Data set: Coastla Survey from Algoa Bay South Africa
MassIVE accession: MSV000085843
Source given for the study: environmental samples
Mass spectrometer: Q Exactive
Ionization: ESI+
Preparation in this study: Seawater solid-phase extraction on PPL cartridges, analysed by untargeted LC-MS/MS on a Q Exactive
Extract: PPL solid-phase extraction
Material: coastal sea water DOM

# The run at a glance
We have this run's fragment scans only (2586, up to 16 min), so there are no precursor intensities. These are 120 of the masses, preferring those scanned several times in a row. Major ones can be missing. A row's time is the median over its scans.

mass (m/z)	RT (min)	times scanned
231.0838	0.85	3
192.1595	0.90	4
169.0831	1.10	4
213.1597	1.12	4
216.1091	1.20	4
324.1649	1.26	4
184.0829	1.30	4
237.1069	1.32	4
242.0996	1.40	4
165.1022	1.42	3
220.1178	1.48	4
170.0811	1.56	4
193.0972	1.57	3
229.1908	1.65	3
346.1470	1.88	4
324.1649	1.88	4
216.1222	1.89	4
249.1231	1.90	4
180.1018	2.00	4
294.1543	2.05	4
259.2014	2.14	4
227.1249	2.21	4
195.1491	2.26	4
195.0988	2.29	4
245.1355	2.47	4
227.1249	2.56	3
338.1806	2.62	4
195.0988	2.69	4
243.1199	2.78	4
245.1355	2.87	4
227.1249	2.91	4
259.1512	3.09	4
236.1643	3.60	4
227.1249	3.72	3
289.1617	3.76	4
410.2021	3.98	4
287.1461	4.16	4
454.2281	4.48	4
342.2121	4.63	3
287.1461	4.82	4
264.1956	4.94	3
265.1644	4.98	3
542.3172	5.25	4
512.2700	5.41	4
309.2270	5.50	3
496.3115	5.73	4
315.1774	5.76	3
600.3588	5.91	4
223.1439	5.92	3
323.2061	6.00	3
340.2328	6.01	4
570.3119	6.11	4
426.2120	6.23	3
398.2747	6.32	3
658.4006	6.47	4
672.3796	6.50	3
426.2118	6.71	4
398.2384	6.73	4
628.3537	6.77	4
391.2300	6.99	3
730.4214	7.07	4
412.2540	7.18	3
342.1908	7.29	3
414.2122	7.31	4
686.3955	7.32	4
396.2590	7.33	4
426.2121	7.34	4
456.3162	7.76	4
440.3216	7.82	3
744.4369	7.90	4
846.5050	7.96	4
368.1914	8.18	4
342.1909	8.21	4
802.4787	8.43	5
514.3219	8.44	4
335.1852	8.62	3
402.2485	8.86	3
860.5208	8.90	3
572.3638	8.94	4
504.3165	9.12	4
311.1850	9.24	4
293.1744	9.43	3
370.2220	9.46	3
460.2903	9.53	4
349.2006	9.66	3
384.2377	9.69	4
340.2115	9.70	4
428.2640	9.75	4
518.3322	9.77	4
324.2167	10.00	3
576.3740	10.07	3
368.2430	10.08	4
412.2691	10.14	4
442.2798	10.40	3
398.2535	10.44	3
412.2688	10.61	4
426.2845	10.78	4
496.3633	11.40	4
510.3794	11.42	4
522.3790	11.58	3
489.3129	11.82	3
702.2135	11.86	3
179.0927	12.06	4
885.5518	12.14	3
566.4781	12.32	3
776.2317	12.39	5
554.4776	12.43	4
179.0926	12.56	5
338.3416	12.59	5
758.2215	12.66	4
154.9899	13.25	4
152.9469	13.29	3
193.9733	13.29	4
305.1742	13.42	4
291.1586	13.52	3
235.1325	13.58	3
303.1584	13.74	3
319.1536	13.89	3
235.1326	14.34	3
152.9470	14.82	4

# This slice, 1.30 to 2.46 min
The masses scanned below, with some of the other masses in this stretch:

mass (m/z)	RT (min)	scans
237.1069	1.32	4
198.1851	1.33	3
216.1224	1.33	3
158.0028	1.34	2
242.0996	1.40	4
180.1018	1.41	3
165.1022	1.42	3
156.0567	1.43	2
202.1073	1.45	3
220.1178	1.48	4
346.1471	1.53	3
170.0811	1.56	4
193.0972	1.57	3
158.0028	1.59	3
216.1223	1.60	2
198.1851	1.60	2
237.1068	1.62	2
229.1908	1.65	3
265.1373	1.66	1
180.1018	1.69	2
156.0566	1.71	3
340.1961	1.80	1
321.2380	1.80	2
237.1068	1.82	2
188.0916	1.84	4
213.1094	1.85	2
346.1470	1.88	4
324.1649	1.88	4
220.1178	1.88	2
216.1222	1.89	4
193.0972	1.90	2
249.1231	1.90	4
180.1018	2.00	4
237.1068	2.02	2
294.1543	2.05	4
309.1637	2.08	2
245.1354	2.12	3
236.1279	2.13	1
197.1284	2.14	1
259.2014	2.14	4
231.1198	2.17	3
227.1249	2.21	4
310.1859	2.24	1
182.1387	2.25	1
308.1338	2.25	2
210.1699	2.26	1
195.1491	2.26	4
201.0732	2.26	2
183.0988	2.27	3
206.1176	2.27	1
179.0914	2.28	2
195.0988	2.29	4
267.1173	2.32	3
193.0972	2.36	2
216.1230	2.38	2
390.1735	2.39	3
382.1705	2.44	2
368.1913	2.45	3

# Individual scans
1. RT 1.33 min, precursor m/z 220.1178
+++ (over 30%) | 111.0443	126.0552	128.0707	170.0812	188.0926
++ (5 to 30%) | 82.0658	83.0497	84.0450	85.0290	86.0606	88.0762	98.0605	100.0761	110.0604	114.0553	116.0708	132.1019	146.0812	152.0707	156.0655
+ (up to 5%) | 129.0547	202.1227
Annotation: Ion C9H18NO5+, likely [M+H]+ of C9H17NO5; structure open. (p = 0.99). Likely class: Organooxygen compounds.
Annotated peaks: 82.0658: C5H8N+ (loss of C4H10O5); 83.0497: C5H7O+ (loss of C4H11NO4); 84.0450: C4H6NO+ (loss of C5H12O4); 85.0290: C4H5O2+ (loss of C5H13NO3); 86.0606: C4H8NO+ (loss of C5H10O4); 88.0762: C4H10NO+ (loss of C5H8O4); 98.0605: C5H8NO+ (loss of C4H10O4); 100.0761: C5H10NO+ (loss of C4H8O4); 110.0604: C6H8NO+; 111.0443: C6H7O2+; 114.0553: C5H8NO2+ (loss of C4H10O3); 116.0708: C5H10NO2+ (loss of C4H8O3); 126.0552: C6H8NO2+; 128.0707: C6H10NO2+ (loss of C3H8O3); 129.0547: C6H9O3+ (loss of C3H9NO2); 132.1019: C6H14NO2+ (loss of C3H4O3); 146.0812: C6H12NO3+ (loss of C3H6O2); 152.0707: C8H10NO2+; 156.0655: C7H10NO3+; 170.0812: C8H12NO3+; 188.0926: C8H14NO4+ (loss of CH4O)

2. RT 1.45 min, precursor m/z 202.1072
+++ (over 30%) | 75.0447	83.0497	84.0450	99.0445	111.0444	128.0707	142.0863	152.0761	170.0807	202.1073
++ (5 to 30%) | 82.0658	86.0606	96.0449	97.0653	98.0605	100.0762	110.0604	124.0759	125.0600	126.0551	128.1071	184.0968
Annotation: Ion formula C9H16NO4+; adduct and structure open. (p = 1.00).
Annotated peaks: 75.0447: C3H7O2+ (loss of C6H9NO2); 82.0658: C5H8N+ (loss of C4H8O4); 83.0497: C5H7O+ (loss of C4H9NO3); 84.0450: C4H6NO+ (loss of C5H10O3); 86.0606: C4H8NO+ (loss of C5H8O3); 96.0449: C5H6NO+ (loss of C4H10O3); 97.0653: C6H9O+ (loss of C3H7NO3); 98.0605: C5H8NO+ (loss of C4H8O3); 99.0445: C5H7O2+ (loss of C4H9NO2); 100.0762: C5H10NO+ (loss of C4H6O3); 110.0604: C6H8NO+ (loss of C3H8O3); 111.0444: C6H7O2+ (loss of C3H9NO2); 124.0759: C7H10NO+ (loss of C2H6O3); 125.0600: C7H9O2+ (loss of C2H7NO2); 126.0551: C6H8NO2+ (loss of C3H8O2); 128.0707: C6H10NO2+ (loss of C3H6O2); 128.1071: C7H14NO+ (loss of C2H2O3); 142.0863: C7H12NO2+ (loss of C2H4O2); 170.0807: C8H12NO3+ (loss of CH4O); 184.0968: C9H14NO3+ (loss of H2O); 202.1073: C9H16NO4+ precursor

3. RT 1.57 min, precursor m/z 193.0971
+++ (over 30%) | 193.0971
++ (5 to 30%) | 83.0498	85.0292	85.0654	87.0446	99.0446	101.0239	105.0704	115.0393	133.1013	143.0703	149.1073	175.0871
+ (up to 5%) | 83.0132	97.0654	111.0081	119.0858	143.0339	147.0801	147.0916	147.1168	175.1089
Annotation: Ion formula C10H13N2O2+; adduct and structure open. (p = 0.97).
Annotated peaks: 83.0132: C4H3O2+ (loss of C6H10N2); 83.0498: C5H7O+ (loss of C5H6N2O); 85.0292: C4H5O2+ (loss of C6H8N2); 85.0654: C5H9O+ (loss of C5H4N2O); 87.0446: C4H7O2+ (loss of C6H6N2); 97.0654: C6H9O+ (loss of C4H4N2O); 99.0446: C5H7O2+ (loss of C5H6N2); 105.0704: C8H9+ (loss of C2H4N2O2); 119.0858: C9H11+ (loss of CH2N2O2); 147.0916: C9H11N2+ (loss of CH2O2); 149.1073: C9H13N2+ (loss of CO2); 175.0871: C10H11N2O+ (loss of H2O); 193.0971: C10H13N2O2+ precursor

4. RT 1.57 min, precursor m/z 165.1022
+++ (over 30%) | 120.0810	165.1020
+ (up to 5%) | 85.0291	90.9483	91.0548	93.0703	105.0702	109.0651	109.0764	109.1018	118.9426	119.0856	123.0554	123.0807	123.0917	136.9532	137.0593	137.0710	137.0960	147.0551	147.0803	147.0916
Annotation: Ion formula C9H13N2O+; adduct and structure open. (p = 1.00).
Annotated peaks: 91.0548: C7H7+ (loss of C2H6N2O); 105.0702: C8H9+ (loss of CH4N2O); 109.0764: C6H9N2+ (loss of C3H4O); 120.0810: C8H10N+ (loss of CH3NO); 123.0807: C8H11O+ (loss of CH2N2); 123.0917: C7H11N2+ (loss of C2H2O); 147.0916: C9H11N2+ (loss of H2O); 165.1020: C9H13N2O+ precursor

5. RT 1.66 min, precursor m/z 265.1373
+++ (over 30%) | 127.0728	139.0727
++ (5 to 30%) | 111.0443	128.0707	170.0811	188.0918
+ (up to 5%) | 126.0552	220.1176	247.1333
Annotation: Unknown.

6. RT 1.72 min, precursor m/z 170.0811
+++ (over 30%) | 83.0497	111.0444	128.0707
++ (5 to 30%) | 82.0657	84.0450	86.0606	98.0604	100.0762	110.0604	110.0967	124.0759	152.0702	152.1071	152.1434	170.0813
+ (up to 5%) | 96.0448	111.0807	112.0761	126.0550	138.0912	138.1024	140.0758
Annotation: Ion formula C8H12NO3+; adduct and structure open. Possibly formed in the source. (p = 1.00).
Annotated peaks: 82.0657: C5H8N+ (loss of C3H4O3); 83.0497: C5H7O+ (loss of C3H5NO2); 84.0450: C4H6NO+ (loss of C4H6O2); 86.0606: C4H8NO+ (loss of C4H4O2); 96.0448: C5H6NO+ (loss of C3H6O2); 98.0604: C5H8NO+ (loss of C3H4O2); 100.0762: C5H10NO+ (loss of C3H2O2); 110.0604: C6H8NO+ (loss of C2H4O2); 111.0444: C6H7O2+ (loss of C2H5NO); 124.0759: C7H10NO+ (loss of CH2O2); 126.0550: C6H8NO2+ (loss of C2H4O); 128.0707: C6H10NO2+ (loss of C2H2O); 152.0702: C8H10NO2+ (loss of H2O); 170.0813: C8H12NO3+ precursor

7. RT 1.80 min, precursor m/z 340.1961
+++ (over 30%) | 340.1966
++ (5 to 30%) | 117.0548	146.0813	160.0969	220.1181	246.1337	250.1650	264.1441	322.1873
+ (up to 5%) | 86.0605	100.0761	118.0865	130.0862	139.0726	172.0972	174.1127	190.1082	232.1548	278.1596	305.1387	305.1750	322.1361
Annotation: Ion formula C14H30NO8+; adduct and structure open. (p = 0.94).
Annotated peaks: 86.0605: C4H8NO+; 100.0761: C5H10NO+; 117.0548: C5H9O3+; 118.0865: C5H12NO2+; 130.0862: C6H12NO2+; 146.0813: C6H12NO3+ (loss of C8H18O5); 160.0969: C7H14NO3+ (loss of C7H16O5); 172.0972: C8H14NO3+; 174.1127: C8H16NO3+ (loss of C6H14O5); 190.1082: C8H16NO4+ (loss of C6H14O4); 220.1181: C9H18NO5+ (loss of C5H12O3); 232.1548: C11H22NO4+ (loss of C3H8O4); 246.1337: C11H20NO5+; 250.1650: C11H24NO5+ (loss of C3H6O3); 264.1441: C11H22NO6+ (loss of C3H8O2); 278.1596: C12H24NO6+ (loss of C2H6O2); 322.1873: C14H28NO7+ (loss of H2O); 340.1966: C14H30NO8+ precursor

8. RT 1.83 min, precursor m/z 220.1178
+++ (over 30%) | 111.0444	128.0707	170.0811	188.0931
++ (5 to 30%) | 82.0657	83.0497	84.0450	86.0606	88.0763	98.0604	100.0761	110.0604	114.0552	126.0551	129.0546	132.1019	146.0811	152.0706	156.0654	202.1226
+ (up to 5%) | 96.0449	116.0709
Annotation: Ion formula C9H18NO5+; adduct and structure open. (p = 1.00). Likely class: Organooxygen compounds.
Annotated peaks: 82.0657: C5H8N+ (loss of C4H10O5); 83.0497: C5H7O+ (loss of C4H11NO4); 84.0450: C4H6NO+ (loss of C5H12O4); 86.0606: C4H8NO+ (loss of C5H10O4); 88.0763: C4H10NO+ (loss of C5H8O4); 96.0449: C5H6NO+; 98.0604: C5H8NO+ (loss of C4H10O4); 100.0761: C5H10NO+ (loss of C4H8O4); 110.0604: C6H8NO+; 111.0444: C6H7O2+; 114.0552: C5H8NO2+ (loss of C4H10O3); 116.0709: C5H10NO2+ (loss of C4H8O3); 126.0551: C6H8NO2+; 128.0707: C6H10NO2+ (loss of C3H8O3); 129.0546: C6H9O3+ (loss of C3H9NO2); 132.1019: C6H14NO2+ (loss of C3H4O3); 146.0811: C6H12NO3+ (loss of C3H6O2); 152.0706: C8H10NO2+; 156.0654: C7H10NO3+; 170.0811: C8H12NO3+

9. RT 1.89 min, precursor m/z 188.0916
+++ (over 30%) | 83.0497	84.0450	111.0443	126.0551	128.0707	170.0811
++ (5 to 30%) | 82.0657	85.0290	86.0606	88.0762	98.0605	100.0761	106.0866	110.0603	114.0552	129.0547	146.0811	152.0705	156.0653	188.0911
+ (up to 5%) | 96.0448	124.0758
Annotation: Ion formula C8H14NO4+; adduct and structure open. (p = 1.00). Likely class: Organooxygen compounds. Possibly formed in the source.
Annotated peaks: 82.0657: C5H8N+ (loss of C3H6O4); 83.0497: C5H7O+ (loss of C3H7NO3); 84.0450: C4H6NO+ (loss of C4H8O3); 85.0290: C4H5O2+ (loss of C4H9NO2); 86.0606: C4H8NO+ (loss of C4H6O3); 88.0762: C4H10NO+ (loss of C4H4O3); 96.0448: C5H6NO+ (loss of C3H8O3); 98.0605: C5H8NO+ (loss of C3H6O3); 100.0761: C5H10NO+ (loss of C3H4O3); 106.0866: C4H12NO2+ (loss of C4H2O2); 110.0603: C6H8NO+ (loss of C2H6O3); 111.0443: C6H7O2+ (loss of C2H7NO2); 114.0552: C5H8NO2+ (loss of C3H6O2); 126.0551: C6H8NO2+ (loss of C2H6O2); 128.0707: C6H10NO2+ (loss of C2H4O2); 129.0547: C6H9O3+ (loss of C2H5NO); 146.0811: C6H12NO3+ (loss of C2H2O); 152.0705: C8H10NO2+ (loss of 2 H2O); 156.0653: C7H10NO3+ (loss of CH4O); 170.0811: C8H12NO3+ (loss of H2O); 188.0911: C8H14NO4+ precursor

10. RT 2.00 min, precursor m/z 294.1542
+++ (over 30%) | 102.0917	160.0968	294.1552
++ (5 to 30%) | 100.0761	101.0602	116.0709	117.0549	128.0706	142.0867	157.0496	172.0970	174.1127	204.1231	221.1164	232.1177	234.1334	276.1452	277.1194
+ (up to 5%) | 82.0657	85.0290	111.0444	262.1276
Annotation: Ion C12H24NO7+, likely [M+H]+ of C12H23NO7; structure open. (p = 0.90).
Annotated peaks: 82.0657: C5H8N+; 85.0290: C4H5O2+; 100.0761: C5H10NO+ (loss of C7H14O6); 101.0602: C5H9O2+ (loss of C7H15NO5); 102.0917: C5H12NO+ (loss of C7H12O6); 111.0444: C6H7O2+; 116.0709: C5H10NO2+ (loss of C7H14O5); 117.0549: C5H9O3+ (loss of C7H15NO4); 128.0706: C6H10NO2+ (loss of C6H14O5); 142.0867: C7H12NO2+ (loss of C5H12O5); 157.0496: C7H9O4+; 160.0968: C7H14NO3+ (loss of C5H10O4); 172.0970: C8H14NO3+ (loss of C4H10O4); 174.1127: C8H16NO3+ (loss of C4H8O4); 204.1231: C9H18NO4+ (loss of C3H6O3); 232.1177: C10H18NO5+ (loss of C2H6O2); 234.1334: C10H20NO5+ (loss of C2H4O2); 276.1452: C12H22NO6+ (loss of H2O); 294.1552: C12H24NO7+ precursor

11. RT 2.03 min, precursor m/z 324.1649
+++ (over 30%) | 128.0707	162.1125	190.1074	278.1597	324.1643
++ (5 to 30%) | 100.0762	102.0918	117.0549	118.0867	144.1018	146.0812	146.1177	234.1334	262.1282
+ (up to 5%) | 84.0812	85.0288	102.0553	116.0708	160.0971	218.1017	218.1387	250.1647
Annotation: Ion formula C13H26NO8+; adduct and structure open. (p = 0.93). Likely class: Carboxylic acids and derivatives.
Annotated peaks: 100.0762: C5H10NO+; 102.0553: C4H8NO2+; 102.0918: C5H12NO+; 117.0549: C5H9O3+; 118.0867: C5H12NO2+; 128.0707: C6H10NO2+ (loss of C7H16O6); 144.1018: C7H14NO2+ (loss of C6H12O6); 146.0812: C6H12NO3+ (loss of C7H14O5); 146.1177: C7H16NO2+ (loss of C6H10O6); 160.0971: C7H14NO3+ (loss of C6H12O5); 162.1125: C7H16NO3+ (loss of C6H10O5); 190.1074: C8H16NO4+ (loss of C5H10O4); 218.1387: C10H20NO4+ (loss of C3H6O4); 234.1334: C10H20NO5+ (loss of C3H6O3); 250.1647: C11H24NO5+ (loss of C2H2O3); 262.1282: C11H20NO6+ (loss of C2H6O2); 278.1597: C12H24NO6+ (loss of CH2O2); 324.1643: C13H26NO8+ precursor

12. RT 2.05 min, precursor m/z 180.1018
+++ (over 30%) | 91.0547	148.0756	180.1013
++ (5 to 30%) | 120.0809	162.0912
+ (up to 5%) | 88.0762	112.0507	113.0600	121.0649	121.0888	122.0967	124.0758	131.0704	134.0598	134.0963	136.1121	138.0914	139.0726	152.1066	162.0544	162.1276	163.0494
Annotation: Ion C10H14NO2+, likely [M+H]+ of C10H13NO2; structure open. (p = 0.87).
Annotated peaks: 91.0547: C7H7+ (loss of C3H7NO2); 113.0600: C6H9O2+ (loss of C4H5N); 120.0809: C8H10N+ (loss of C2H4O2); 124.0758: C7H10NO+ (loss of C3H4O); 138.0914: C8H12NO+ (loss of C2H2O); 148.0756: C9H10NO+ (loss of CH4O); 162.0912: C10H12NO+ (loss of H2O); 180.1013: C10H14NO2+ precursor

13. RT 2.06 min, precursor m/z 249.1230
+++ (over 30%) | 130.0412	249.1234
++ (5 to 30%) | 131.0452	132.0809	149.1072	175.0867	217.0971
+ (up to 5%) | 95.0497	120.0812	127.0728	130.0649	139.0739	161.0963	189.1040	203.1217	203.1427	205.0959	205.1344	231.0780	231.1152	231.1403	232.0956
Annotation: Ion C13H17N2O3+, likely [M+H]+ of C13H16N2O3; structure open. (p = 0.72).
Annotated peaks: 130.0412: C9H6O+•; 130.0649: C9H8N+ (loss of C4H9NO3); 131.0452: C4H7N2O3+ (loss of C9H10); 132.0809: C9H10N+ (loss of C4H7NO3); 149.1072: C9H13N2+ (loss of C4H4O3); 161.0963: C11H13O+ (loss of C2H4N2O2); 175.0867: C10H11N2O+ (loss of C3H6O2); 217.0971: C12H13N2O2+ (loss of CH4O); 249.1234: C13H17N2O3+ precursor

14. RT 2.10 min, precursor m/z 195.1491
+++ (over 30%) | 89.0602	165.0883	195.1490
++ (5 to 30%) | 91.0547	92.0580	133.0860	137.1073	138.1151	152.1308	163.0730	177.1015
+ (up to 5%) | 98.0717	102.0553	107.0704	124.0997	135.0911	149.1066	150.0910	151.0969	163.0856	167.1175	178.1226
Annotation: Ion formula probably C11H19N2O+. The call may need more than this one scan.

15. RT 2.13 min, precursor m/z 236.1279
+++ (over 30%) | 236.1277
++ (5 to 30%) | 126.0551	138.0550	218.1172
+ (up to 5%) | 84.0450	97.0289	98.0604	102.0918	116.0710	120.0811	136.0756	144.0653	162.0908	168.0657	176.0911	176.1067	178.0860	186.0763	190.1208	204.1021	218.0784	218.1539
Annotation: Ion formula C13H18NO3+; adduct and structure open. (p = 0.99).
Annotated peaks: 84.0450: C4H6NO+ (loss of C9H12O2); 97.0289: C5H5O2+ (loss of C8H13NO); 98.0604: C5H8NO+ (loss of C8H10O2); 102.0918: C5H12NO+ (loss of C8H6O2); 116.0710: C5H10NO2+ (loss of C8H8O); 120.0811: C8H10N+ (loss of C5H8O3); 126.0551: C6H8NO2+ (loss of C7H10O); 136.0756: C8H10NO+ (loss of C5H8O2); 138.0550: C7H8NO2+ (loss of C6H10O); 144.0653: C6H10NO3+ (loss of C7H8); 162.0908: C10H12NO+ (loss of C3H6O2); 168.0657: C8H10NO3+ (loss of C5H8); 176.1067: C11H14NO+ (loss of C2H4O2); 178.0860: C10H12NO2+ (loss of C3H6O); 204.1021: C12H14NO2+ (loss of CH4O); 218.1172: C13H16NO2+ (loss of H2O); 236.1277: C13H18NO3+ precursor

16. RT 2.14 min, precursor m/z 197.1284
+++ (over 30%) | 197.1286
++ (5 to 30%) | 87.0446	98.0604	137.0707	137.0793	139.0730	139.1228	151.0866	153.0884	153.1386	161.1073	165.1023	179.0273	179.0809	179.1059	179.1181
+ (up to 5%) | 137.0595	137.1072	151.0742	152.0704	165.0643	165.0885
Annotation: Ion C10H17N2O2+, likely [M+H]+ of C10H16N2O2; structure open. (p = 0.82).
Annotated peaks: 87.0446: C4H7O2+ (loss of C6H10N2); 98.0604: C5H8NO+ (loss of C5H9NO); 137.0595: C8H9O2+ (loss of C2H8N2); 137.0707: C7H9N2O+ (loss of C3H8O); 137.1072: C8H13N2+ (loss of C2H4O2); 139.1228: C8H15N2+ (loss of C2H2O2); 151.0866: C8H11N2O+ (loss of C2H6O); 152.0704: C8H10NO2+ (loss of C2H7N); 153.1386: C9H17N2+ (loss of CO2); 161.1073: C10H13N2+ (loss of 2 H2O); 165.1023: C9H13N2O+ (loss of CH4O); 179.1181: C10H15N2O+ (loss of H2O); 197.1286: C10H17N2O2+ precursor

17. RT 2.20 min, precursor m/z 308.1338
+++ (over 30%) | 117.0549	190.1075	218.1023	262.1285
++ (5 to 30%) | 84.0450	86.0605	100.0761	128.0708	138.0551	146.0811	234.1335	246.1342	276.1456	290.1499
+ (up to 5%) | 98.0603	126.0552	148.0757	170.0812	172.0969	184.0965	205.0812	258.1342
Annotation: Ion formula C12H22NO8+; adduct and structure open. (p = 0.99). Likely class: Carboxylic acids and derivatives.
Annotated peaks: 84.0450: C4H6NO+; 86.0605: C4H8NO+; 100.0761: C5H10NO+; 117.0549: C5H9O3+ (loss of C7H13NO5); 126.0552: C6H8NO2+ (loss of C6H14O6); 128.0708: C6H10NO2+ (loss of C6H12O6); 138.0551: C7H8NO2+; 146.0811: C6H12NO3+ (loss of C6H10O5); 172.0969: C8H14NO3+ (loss of C4H8O5); 184.0965: C9H14NO3+ (loss of C3H8O5); 190.1075: C8H16NO4+ (loss of C4H6O4); 218.1023: C9H16NO5+ (loss of C3H6O3); 234.1335: C10H20NO5+ (loss of C2H2O3); 246.1342: C11H20NO5+ (loss of CH2O3); 262.1285: C11H20NO6+ (loss of CH2O2)

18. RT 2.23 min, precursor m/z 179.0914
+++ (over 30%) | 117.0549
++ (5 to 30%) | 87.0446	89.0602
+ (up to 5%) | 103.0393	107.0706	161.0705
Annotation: Ion C7H15O5+, likely [M+H]+ of C7H14O5; structure open. (p = 1.00).
Annotated peaks: 87.0446: C4H7O2+ (loss of C3H8O3); 89.0602: C4H9O2+ (loss of C3H6O3); 117.0549: C5H9O3+ (loss of C2H6O2)
Candidates for C7H14O5 [M+H]+, with the chance of each: 2-(2-hydroxyethoxy)ethyl 2-methoxyacetate, COCC(=O)OCCOCCO, p=17%; none of these, p=83%

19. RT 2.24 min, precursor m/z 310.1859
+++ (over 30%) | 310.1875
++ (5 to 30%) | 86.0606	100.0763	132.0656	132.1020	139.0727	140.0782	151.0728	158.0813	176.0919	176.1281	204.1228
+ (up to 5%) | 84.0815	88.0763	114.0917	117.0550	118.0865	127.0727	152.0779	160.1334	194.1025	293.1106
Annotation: Low-mass fragments fit 160.1334 C8H18NO2+, 132.1020 C6H14NO2+, 132.0656 C5H10NO3+, 118.0865 C5H12NO2+, 117.0550 C5H9O3+, 114.0917 C6H12NO+, 100.0763 C5H10NO+, 88.0763 C4H10NO+, 86.0606 C4H8NO+.

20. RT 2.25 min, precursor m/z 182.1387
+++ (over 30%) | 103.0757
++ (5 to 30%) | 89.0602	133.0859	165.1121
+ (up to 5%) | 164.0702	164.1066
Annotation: Likely Triethylene glycol monomethyl ether, COCCOCCOCCO (C7H16O4, [M+NH4]+). (p = 0.80). Likely class: Organooxygen compounds.
Annotated peaks: 89.0602: C4H9O2+; 103.0757: C5H11O2+ from *CCOCCOC; 133.0859: C6H13O3+; 165.1121: C7H17O4+ (loss of NH3)
Candidates for C7H16O4 [M+NH4]+, with the chance of each: Triethylene glycol monomethyl ether, COCCOCCOCCO, p=80%; none of these, p=20%

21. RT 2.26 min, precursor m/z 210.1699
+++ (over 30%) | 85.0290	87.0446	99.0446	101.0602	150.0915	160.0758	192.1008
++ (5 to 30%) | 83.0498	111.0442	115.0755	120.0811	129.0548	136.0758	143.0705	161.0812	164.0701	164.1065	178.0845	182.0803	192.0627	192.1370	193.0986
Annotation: Ion formula C9H24NO4+; adduct and structure open. This scan alone may not settle the call.

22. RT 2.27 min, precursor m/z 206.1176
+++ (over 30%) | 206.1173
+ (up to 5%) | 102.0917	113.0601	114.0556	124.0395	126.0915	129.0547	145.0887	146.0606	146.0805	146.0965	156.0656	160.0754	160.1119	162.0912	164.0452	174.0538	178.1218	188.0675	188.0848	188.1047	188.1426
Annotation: Ion formula C12H16NO2+; adduct and structure open. (p = 0.95).
Annotated peaks: 102.0917: C5H12NO+ (loss of C7H4O); 113.0601: C6H9O2+ (loss of C6H7N); 114.0556: C5H8NO2+ (loss of C7H8); 124.0395: C6H6NO2+ (loss of C6H10); 126.0915: C7H12NO+ (loss of C5H4O); 145.0887: C10H11N+•; 146.0606: C9H8NO+ (loss of C3H8O); 146.0965: C10H12N+ (loss of C2H4O2); 160.0754: C10H10NO+ (loss of C2H6O); 160.1119: C11H14N+ (loss of CH2O2); 162.0912: C10H12NO+ (loss of C2H4O); 206.1173: C12H16NO2+ precursor

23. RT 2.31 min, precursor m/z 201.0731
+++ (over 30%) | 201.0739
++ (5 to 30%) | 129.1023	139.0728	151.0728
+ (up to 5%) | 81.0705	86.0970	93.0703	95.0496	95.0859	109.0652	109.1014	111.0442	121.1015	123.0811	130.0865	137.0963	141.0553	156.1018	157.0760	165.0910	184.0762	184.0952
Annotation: Appears at about the same time as scan 18, and the two masses fit one molecule, C7H14O5, as [M+H]+ there and [M+Na]+ here. Without that clue: No confident match or formula.

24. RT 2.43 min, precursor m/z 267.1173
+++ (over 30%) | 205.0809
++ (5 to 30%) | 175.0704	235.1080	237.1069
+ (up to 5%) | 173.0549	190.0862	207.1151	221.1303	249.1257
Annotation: Ion C8H16N6NaO3+, likely [M+Na]+ of C8H16N6O3; structure open. (p = 0.75).
Annotated peaks: 205.0809: C6H10N6NaO+ (loss of C2H6O2); 237.1069: C7H14N6NaO2+ (loss of CH2O)
Candidates for C8H16N6O3 [M+Na]+, with the chance of each: COCN(COC)c1nc(N)nc(NCO)n1, p=47%; COCNc1nc(NCO)nc(NCOC)n1, p=10%; COCNc1nc(N)nc(N(CO)COC)n1, p=5%; none of these, p=38%

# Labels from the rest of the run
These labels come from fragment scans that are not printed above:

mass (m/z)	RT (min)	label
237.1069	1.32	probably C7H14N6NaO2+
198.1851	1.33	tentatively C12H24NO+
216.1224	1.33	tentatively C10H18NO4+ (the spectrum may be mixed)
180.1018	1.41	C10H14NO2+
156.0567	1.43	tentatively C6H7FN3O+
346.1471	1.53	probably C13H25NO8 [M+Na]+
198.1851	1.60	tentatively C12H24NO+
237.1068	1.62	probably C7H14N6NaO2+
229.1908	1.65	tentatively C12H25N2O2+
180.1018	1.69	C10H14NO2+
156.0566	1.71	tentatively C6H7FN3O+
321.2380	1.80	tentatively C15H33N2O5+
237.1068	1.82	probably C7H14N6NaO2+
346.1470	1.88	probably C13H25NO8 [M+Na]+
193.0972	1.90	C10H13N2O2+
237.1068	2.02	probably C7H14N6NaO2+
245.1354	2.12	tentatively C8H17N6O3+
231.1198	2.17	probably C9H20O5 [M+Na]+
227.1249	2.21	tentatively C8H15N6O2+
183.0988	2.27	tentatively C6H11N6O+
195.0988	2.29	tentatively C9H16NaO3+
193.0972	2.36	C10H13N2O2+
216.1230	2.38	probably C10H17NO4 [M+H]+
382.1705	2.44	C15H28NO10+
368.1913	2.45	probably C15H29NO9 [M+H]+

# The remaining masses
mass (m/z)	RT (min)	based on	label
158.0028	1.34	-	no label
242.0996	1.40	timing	probably [M+Na]+ of the molecule that gives 220.1178 (C9H17NO5)
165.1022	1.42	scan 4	C9H13N2O+
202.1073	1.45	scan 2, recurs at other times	C9H16NO4+ (perhaps background, or a peak's tail)
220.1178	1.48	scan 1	probably C9H17NO5 [M+H]+
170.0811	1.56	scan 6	C8H12NO3+
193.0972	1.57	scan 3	C10H13N2O2+
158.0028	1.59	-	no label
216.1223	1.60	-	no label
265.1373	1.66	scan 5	no label
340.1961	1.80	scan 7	C14H30NO8+
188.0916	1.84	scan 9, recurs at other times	C8H14NO4+ (perhaps background, or a peak's tail)
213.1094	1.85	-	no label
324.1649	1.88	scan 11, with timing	probably [M+H]+ of the molecule that gives 346.1470 (C13H25NO8)
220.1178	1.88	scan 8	C9H18NO5+
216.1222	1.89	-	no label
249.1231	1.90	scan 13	probably C13H16N2O3 [M+H]+
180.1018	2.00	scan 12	probably C10H13NO2 [M+H]+
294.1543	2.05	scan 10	probably C12H23NO7 [M+H]+
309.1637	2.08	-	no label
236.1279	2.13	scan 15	C13H18NO3+
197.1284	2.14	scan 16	probably C10H16N2O2 [M+H]+
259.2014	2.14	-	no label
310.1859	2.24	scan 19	no label
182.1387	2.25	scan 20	likely Triethylene glycol monomethyl ether, C7H16O4 [M+NH4]+, usually a lab contaminant
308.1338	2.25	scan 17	C12H22NO8+, in a PEG-type series, so probably a contaminant
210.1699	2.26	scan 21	probably C9H24NO4+
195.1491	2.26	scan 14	tentatively C11H19N2O+
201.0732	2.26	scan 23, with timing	probably [M+Na]+ of the molecule that gives 179.0914 (C7H14O5)
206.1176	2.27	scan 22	C12H16NO2+
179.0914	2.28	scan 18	probably C7H14O5 [M+H]+
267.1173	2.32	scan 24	probably C8H16N6O3 [M+Na]+
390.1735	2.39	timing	probably [M+Na]+ of the molecule that gives 368.1913 (C15H29NO9)

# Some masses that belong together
- At 1.48 min, 2 masses probably come from one molecule, C9H17NO5: 220.1178 [M+H]+ and 242.0996 [M+Na]+.
- At 1.88 min, 2 masses probably come from one molecule, C13H25NO8: 346.1470 [M+Na]+ and 324.1649 [M+H]+.
- At 2.28 min, 2 masses probably come from one molecule, C7H14O5: 179.0914 [M+H]+ and 201.0732 [M+Na]+.
- At 2.45 min, 2 masses probably come from one molecule, C15H29NO9: 368.1913 [M+H]+ and 390.1735 [M+Na]+.